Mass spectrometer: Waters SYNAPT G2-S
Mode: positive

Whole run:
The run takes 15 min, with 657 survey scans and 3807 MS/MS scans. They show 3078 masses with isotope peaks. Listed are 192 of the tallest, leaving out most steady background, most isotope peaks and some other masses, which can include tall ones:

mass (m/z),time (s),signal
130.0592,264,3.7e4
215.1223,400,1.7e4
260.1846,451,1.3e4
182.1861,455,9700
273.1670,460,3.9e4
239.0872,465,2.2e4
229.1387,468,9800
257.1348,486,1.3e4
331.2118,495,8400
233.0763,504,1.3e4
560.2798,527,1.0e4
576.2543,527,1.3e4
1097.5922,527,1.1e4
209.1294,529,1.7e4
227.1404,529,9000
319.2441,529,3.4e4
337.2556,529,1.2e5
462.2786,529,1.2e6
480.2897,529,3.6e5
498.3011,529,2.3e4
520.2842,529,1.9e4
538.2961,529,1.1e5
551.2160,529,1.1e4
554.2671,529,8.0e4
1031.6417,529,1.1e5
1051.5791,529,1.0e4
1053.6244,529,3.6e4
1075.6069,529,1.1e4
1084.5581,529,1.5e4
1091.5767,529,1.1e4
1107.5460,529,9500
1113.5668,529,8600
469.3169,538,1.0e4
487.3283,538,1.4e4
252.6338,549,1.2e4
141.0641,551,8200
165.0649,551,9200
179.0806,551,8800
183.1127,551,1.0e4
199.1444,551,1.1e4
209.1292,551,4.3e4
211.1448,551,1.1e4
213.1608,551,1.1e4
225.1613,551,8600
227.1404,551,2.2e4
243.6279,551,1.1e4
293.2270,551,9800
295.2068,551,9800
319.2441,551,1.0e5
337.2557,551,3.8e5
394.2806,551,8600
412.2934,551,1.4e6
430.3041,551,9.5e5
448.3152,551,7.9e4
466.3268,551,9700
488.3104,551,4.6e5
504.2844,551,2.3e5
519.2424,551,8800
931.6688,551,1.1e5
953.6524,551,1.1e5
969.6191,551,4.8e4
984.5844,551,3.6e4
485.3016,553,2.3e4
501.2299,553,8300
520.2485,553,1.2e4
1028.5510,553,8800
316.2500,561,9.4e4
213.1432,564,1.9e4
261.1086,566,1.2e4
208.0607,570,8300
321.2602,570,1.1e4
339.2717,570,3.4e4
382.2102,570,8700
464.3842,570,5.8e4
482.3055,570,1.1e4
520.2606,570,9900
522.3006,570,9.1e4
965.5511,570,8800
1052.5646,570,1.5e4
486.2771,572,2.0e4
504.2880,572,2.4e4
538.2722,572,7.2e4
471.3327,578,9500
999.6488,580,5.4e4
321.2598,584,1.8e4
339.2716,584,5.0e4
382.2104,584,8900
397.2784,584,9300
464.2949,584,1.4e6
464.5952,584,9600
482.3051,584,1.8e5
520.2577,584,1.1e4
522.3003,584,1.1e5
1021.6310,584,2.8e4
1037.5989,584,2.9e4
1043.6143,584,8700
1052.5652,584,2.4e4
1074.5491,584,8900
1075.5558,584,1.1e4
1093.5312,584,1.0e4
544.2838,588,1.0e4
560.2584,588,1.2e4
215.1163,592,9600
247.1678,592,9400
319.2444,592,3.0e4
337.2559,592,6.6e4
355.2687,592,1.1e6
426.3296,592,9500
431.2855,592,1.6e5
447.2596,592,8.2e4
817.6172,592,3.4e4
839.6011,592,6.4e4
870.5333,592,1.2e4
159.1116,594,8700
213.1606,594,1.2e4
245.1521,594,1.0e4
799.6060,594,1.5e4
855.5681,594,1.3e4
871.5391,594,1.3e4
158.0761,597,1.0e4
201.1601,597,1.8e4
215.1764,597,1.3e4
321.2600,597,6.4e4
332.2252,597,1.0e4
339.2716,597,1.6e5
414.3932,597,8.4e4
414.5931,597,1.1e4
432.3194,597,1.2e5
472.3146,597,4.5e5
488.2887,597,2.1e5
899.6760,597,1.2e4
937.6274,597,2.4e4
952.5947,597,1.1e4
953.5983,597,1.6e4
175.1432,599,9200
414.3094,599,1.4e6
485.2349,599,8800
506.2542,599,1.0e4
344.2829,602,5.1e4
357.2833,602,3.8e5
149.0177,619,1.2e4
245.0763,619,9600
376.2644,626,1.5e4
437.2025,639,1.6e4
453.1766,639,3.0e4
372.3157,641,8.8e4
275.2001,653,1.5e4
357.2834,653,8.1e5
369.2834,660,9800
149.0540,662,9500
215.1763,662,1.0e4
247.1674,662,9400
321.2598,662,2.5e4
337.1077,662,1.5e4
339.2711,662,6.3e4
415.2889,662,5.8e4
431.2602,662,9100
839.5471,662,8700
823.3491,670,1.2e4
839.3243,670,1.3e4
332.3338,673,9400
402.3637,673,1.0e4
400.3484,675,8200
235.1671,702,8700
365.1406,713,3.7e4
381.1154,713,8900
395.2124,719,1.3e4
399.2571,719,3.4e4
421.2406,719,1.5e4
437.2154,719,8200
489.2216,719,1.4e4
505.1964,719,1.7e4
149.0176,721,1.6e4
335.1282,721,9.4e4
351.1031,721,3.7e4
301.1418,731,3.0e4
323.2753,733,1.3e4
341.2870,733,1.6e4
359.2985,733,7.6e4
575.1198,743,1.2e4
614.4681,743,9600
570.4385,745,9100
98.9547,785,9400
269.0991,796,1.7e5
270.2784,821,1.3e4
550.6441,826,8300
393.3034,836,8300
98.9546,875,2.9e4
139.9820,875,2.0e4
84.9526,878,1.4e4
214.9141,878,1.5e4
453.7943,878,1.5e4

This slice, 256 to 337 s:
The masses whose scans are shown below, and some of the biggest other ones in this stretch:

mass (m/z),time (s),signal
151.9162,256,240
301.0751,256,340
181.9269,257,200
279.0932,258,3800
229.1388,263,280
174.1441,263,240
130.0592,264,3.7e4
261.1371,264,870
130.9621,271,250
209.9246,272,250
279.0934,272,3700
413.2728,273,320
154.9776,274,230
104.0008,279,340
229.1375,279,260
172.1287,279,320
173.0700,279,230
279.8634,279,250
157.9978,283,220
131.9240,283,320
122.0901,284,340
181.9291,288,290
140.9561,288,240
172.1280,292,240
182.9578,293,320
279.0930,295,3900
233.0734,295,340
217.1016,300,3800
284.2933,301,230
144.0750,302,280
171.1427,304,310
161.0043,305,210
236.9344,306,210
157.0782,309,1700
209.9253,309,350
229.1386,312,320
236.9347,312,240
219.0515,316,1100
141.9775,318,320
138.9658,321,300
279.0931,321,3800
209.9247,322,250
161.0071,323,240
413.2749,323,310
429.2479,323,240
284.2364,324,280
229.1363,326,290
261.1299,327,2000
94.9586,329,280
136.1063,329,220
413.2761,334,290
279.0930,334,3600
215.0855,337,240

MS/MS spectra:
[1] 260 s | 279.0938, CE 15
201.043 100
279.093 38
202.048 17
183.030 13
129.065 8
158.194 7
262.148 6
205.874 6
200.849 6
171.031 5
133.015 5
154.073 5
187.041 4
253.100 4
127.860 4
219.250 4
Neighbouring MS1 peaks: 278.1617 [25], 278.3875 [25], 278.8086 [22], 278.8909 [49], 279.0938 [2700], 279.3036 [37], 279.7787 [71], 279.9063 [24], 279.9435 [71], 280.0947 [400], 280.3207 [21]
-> Composition C18H16OP+; not identified further. A better scan would help confirm this. Some main peaks are unassigned, so the spectrum may be mixed.

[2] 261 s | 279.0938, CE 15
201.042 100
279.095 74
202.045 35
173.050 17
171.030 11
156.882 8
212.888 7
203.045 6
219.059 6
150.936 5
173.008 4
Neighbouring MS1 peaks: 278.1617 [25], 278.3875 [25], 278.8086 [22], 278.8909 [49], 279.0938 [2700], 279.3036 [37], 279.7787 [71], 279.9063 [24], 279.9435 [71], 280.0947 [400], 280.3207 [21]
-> [M+H]+ of C18H15OP, probably Triphenylphosphine oxide, O=P(c1ccccc1)(c1ccccc1)c1ccccc1. Some main peaks are unassigned, so the spectrum may be mixed.

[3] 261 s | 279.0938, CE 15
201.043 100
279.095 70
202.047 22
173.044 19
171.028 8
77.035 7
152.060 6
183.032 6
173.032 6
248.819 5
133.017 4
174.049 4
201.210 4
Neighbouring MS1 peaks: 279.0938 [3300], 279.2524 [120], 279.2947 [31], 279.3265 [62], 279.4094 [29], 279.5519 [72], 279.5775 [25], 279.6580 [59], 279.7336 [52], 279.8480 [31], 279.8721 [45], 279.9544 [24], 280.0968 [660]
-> Likely formula C18H15OP ([M+H]+, ion C18H16OP+). A better scan would help confirm this.
Annotated peaks: 201.043 C12H10OP+ | 279.095 C18H16OP+ precursor
Candidates for C18H15OP [M+H]+, with the chance of each: Triphenylphosphine oxide, O=P(c1ccccc1)(c1ccccc1)c1ccccc1 0.10 | other 0.90

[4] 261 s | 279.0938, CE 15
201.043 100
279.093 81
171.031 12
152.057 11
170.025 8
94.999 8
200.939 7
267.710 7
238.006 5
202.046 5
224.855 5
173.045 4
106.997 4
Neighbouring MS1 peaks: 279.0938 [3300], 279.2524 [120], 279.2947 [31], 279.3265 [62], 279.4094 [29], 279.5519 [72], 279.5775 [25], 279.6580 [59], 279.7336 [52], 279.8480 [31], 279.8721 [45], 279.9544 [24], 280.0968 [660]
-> [M+H]+ of C18H15OP, probably Triphenylphosphine oxide, O=P(c1ccccc1)(c1ccccc1)c1ccccc1. Class: Benzene and substituted derivatives.
Annotated peaks: 201.043 C12H10OP+ | 279.093 C18H16OP+ precursor
Candidates for C18H15OP [M+H]+, with the chance of each: Triphenylphosphine oxide, O=P(c1ccccc1)(c1ccccc1)c1ccccc1 0.71 | other 0.29

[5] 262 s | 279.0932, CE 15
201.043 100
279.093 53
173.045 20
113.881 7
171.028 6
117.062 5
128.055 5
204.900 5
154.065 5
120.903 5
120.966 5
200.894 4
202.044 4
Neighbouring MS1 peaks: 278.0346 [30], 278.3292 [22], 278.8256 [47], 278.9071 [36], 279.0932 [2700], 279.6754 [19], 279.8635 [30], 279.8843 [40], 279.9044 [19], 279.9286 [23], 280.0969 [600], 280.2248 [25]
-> [M+H]+ of C18H15OP, probably Triphenylphosphine oxide, O=P(c1ccccc1)(c1ccccc1)c1ccccc1.
Annotated peaks: 201.043 C12H10OP+ | 279.093 C18H16OP+ precursor
Candidates for C18H15OP [M+H]+, with the chance of each: Triphenylphosphine oxide, O=P(c1ccccc1)(c1ccccc1)c1ccccc1 0.72 | other 0.28

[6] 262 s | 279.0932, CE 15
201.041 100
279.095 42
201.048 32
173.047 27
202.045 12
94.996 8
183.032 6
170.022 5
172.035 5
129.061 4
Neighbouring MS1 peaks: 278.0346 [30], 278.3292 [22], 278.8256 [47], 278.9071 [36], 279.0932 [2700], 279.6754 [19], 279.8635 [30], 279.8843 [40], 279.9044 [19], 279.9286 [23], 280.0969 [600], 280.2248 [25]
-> Composition C18H16OP+; not identified further. A better scan would help confirm this. Some main peaks are unassigned, so the spectrum may be mixed.

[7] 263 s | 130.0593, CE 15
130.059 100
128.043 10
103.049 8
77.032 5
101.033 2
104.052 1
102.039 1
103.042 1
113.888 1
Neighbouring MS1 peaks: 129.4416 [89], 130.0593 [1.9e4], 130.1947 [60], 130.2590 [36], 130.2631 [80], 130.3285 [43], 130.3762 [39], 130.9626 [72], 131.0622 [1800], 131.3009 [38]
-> Precursor loses HCN to 103.049.

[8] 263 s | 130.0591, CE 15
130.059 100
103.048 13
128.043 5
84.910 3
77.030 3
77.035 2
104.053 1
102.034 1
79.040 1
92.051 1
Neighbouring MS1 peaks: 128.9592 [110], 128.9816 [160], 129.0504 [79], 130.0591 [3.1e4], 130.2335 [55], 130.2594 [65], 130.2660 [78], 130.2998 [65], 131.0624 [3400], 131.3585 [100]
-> Precursor loses HCN to 103.048.

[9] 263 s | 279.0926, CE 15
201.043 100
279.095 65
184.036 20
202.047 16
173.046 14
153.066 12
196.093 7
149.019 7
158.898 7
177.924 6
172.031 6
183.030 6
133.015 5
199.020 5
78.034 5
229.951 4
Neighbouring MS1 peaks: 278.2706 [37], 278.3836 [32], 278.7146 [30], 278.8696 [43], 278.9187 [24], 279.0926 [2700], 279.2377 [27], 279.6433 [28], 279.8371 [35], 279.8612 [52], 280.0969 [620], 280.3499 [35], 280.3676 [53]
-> Tentatively Triphenylphosphine oxide, O=P(c1ccccc1)(c1ccccc1)c1ccccc1 (C18H15OP, [M+H]+). Class: Benzene and substituted derivatives.
Annotated peaks: 201.043 C12H10OP+ | 279.095 C18H16OP+ precursor
Candidates for C18H15OP [M+H]+, with the chance of each: Triphenylphosphine oxide, O=P(c1ccccc1)(c1ccccc1)c1ccccc1 0.62 | other 0.38

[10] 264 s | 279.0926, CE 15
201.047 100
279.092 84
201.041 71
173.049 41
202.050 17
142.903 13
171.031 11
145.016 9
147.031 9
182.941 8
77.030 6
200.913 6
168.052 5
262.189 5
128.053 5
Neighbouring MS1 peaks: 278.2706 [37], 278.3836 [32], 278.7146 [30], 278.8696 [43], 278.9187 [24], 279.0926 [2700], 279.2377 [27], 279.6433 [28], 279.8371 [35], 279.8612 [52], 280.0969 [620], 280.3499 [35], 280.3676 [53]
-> Likely formula C18H15OP ([M+H]+, ion C18H16OP+). A better scan would help confirm this.
Annotated peaks: 201.047 C12H10OP+ | 279.092 C18H16OP+ precursor
Candidates for C18H15OP [M+H]+, with the chance of each: Triphenylphosphine oxide, O=P(c1ccccc1)(c1ccccc1)c1ccccc1 0.10 | other 0.90

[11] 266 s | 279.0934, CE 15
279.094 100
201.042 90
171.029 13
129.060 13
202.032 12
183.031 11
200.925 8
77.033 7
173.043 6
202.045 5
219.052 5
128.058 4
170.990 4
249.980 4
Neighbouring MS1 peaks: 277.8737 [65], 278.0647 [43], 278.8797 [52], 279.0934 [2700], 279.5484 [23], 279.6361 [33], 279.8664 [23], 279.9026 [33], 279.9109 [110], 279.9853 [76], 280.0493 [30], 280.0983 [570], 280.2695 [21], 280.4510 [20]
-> [M+H]+ of C18H15OP, probably Triphenylphosphine oxide, O=P(c1ccccc1)(c1ccccc1)c1ccccc1. Some main peaks are unassigned, so the spectrum may be mixed.

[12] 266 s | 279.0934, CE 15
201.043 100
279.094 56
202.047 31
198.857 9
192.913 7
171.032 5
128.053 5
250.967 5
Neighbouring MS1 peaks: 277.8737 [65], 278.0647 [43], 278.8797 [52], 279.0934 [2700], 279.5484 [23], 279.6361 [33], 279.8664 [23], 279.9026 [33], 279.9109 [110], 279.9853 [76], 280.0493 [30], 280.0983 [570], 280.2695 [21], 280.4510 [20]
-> [M+H]+ of C18H15OP, probably Triphenylphosphine oxide, O=P(c1ccccc1)(c1ccccc1)c1ccccc1. Some main peaks are unassigned, so the spectrum may be mixed.

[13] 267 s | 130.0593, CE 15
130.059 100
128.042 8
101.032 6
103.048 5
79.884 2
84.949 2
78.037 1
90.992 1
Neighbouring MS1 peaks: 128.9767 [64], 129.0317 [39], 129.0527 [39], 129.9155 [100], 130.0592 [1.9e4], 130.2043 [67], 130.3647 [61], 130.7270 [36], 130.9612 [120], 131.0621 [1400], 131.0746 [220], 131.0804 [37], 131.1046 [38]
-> Precursor loses HCN to 103.048.

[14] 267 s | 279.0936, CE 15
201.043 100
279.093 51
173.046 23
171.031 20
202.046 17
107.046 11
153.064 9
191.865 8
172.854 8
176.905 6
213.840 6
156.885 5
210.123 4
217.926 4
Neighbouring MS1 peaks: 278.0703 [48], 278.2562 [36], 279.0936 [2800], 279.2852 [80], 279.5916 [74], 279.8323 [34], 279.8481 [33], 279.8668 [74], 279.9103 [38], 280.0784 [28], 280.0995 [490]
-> [M+H]+ of C18H15OP, probably Triphenylphosphine oxide, O=P(c1ccccc1)(c1ccccc1)c1ccccc1. Some main peaks are unassigned, so the spectrum may be mixed.

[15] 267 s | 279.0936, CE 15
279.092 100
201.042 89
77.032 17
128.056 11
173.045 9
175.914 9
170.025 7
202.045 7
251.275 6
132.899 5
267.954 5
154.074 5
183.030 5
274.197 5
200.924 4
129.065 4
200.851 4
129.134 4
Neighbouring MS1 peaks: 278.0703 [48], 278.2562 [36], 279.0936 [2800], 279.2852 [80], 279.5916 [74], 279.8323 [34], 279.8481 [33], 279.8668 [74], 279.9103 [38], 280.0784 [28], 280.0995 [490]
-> [M+H]+ of C18H15OP: Triphenylphosphine oxide, O=P(c1ccccc1)(c1ccccc1)c1ccccc1. Some main peaks are unassigned, so the spectrum may be mixed.

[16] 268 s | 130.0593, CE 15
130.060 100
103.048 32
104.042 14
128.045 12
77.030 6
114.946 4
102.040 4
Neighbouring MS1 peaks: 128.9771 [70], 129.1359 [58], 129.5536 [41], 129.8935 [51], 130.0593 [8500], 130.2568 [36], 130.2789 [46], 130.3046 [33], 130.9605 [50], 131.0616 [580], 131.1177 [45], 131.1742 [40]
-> Precursor loses HCN to 103.048.

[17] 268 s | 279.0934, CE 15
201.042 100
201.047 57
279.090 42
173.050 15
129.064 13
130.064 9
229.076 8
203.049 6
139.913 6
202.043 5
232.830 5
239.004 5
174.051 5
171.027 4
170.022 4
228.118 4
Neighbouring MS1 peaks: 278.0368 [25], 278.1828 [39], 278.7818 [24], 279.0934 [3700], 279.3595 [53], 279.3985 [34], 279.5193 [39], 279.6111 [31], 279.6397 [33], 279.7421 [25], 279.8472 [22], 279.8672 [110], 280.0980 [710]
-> Composition C18H16OP+; not identified further. A better scan would help confirm this.

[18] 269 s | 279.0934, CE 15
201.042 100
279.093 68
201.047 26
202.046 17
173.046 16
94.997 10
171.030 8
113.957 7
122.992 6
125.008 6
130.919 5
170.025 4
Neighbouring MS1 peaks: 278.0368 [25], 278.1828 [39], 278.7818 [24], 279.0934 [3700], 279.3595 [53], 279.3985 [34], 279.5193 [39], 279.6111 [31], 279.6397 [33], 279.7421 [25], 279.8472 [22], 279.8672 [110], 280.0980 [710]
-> [M+H]+ of C18H15OP, probably Triphenylphosphine oxide, O=P(c1ccccc1)(c1ccccc1)c1ccccc1. Some main peaks are unassigned, so the spectrum may be mixed.

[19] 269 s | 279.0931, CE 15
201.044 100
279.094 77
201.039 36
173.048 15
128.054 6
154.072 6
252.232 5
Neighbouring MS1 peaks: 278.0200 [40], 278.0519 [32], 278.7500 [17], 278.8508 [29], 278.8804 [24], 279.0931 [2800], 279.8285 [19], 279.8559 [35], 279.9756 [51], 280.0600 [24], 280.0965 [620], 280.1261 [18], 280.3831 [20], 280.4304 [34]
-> Likely formula C18H15OP ([M+H]+, ion C18H16OP+). A better scan would help confirm this.
Annotated peaks: 201.044 C12H10OP+ | 279.094 C18H16OP+ precursor
Candidates for C18H15OP [M+H]+, with the chance of each: Triphenylphosphine oxide, O=P(c1ccccc1)(c1ccccc1)c1ccccc1 0.10 | other 0.90

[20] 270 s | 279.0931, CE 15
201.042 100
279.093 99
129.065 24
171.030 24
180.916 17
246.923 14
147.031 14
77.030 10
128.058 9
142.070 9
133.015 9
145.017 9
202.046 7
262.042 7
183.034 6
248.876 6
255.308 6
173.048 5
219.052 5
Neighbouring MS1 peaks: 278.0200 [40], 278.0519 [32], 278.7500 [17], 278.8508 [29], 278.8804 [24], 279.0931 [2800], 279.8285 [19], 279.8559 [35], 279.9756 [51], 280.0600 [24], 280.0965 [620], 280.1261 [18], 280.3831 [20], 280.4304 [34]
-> [M+H]+ of C18H15OP: Triphenylphosphine oxide, O=P(c1ccccc1)(c1ccccc1)c1ccccc1. Some main peaks are unassigned, so the spectrum may be mixed.

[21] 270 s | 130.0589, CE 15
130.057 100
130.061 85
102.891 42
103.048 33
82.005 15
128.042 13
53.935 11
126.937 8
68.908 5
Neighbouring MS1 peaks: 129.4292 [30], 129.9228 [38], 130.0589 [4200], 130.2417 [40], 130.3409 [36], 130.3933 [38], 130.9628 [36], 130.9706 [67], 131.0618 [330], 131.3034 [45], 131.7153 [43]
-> Precursor loses HCN to 103.048.

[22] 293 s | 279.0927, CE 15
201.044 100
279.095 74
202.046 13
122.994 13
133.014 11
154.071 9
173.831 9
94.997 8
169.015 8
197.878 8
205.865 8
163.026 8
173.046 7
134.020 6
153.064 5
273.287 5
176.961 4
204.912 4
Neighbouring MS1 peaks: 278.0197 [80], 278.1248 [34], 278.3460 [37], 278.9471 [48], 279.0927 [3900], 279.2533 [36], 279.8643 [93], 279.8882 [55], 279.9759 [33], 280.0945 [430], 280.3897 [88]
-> [M+H]+ of C18H15OP: Triphenylphosphine oxide, O=P(c1ccccc1)(c1ccccc1)c1ccccc1.
Annotated peaks: 201.044 C12H10OP+ | 279.095 C18H16OP+ precursor
Candidates for C18H15OP [M+H]+, with the chance of each: Triphenylphosphine oxide, O=P(c1ccccc1)(c1ccccc1)c1ccccc1 1.00 | other 0.00

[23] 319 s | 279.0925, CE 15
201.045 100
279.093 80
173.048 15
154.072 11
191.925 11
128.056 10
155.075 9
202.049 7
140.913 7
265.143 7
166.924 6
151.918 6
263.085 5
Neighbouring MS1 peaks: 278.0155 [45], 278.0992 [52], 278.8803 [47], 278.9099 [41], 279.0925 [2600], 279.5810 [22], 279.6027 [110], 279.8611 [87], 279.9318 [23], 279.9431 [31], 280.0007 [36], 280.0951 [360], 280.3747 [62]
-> [M+H]+ of C18H15OP: Triphenylphosphine oxide, O=P(c1ccccc1)(c1ccccc1)c1ccccc1. Class: Benzene and substituted derivatives.
Annotated peaks: 201.045 C12H10OP+ | 279.093 C18H16OP+ precursor
Candidates for C18H15OP [M+H]+, with the chance of each: Triphenylphosphine oxide, O=P(c1ccccc1)(c1ccccc1)c1ccccc1 1.00 | other 0.00

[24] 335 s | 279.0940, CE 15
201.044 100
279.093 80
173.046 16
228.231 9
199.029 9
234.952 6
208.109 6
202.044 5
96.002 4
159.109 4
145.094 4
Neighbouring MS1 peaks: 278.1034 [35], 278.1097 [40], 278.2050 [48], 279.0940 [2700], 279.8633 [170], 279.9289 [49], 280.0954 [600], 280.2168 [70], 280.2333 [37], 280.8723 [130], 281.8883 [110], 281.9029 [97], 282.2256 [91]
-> [M+H]+ of C18H15OP: Triphenylphosphine oxide, O=P(c1ccccc1)(c1ccccc1)c1ccccc1.
Annotated peaks: 199.029 C12H8OP+ | 201.044 C12H10OP+ | 279.093 C18H16OP+ precursor
Candidates for C18H15OP [M+H]+, with the chance of each: Triphenylphosphine oxide, O=P(c1ccccc1)(c1ccccc1)c1ccccc1 1.00 | other 0.00

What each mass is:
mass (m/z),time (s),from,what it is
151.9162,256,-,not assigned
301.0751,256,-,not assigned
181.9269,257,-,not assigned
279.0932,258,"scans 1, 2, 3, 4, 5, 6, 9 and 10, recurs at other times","likely Triphenylphosphine oxide, C18H15OP [M+H]+ (the spectrum may be mixed), usually a lab contaminant (perhaps background, or a peak's tail)"
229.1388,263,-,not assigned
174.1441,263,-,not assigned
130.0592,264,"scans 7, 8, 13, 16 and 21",not assigned
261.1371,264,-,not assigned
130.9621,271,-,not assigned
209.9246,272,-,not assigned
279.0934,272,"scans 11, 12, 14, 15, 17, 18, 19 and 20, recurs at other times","likely Triphenylphosphine oxide, C18H15OP [M+H]+ (the spectrum may be mixed), usually a lab contaminant (perhaps background, or a peak's tail)"
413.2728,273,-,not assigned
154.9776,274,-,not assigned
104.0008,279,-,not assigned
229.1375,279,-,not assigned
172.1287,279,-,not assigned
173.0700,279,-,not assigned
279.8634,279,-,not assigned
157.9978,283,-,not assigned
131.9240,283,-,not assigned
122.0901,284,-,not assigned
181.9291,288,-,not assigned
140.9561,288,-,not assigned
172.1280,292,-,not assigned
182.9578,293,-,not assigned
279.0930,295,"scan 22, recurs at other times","Triphenylphosphine oxide, C18H15OP [M+H]+, usually a lab contaminant (perhaps background, or a peak's tail)"
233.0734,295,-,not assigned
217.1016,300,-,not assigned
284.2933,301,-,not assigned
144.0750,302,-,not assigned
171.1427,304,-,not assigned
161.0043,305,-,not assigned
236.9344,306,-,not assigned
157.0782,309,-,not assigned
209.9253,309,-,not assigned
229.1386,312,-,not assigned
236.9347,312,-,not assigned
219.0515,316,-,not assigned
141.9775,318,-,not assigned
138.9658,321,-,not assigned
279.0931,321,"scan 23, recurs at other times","Triphenylphosphine oxide, C18H15OP [M+H]+, usually a lab contaminant (perhaps background, or a peak's tail)"
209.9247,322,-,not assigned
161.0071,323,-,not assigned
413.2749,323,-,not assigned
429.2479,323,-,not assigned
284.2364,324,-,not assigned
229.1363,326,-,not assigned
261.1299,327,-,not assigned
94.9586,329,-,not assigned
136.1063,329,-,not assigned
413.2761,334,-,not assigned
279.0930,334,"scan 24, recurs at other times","Triphenylphosphine oxide, C18H15OP [M+H]+, usually a lab contaminant (perhaps background, or a peak's tail)"
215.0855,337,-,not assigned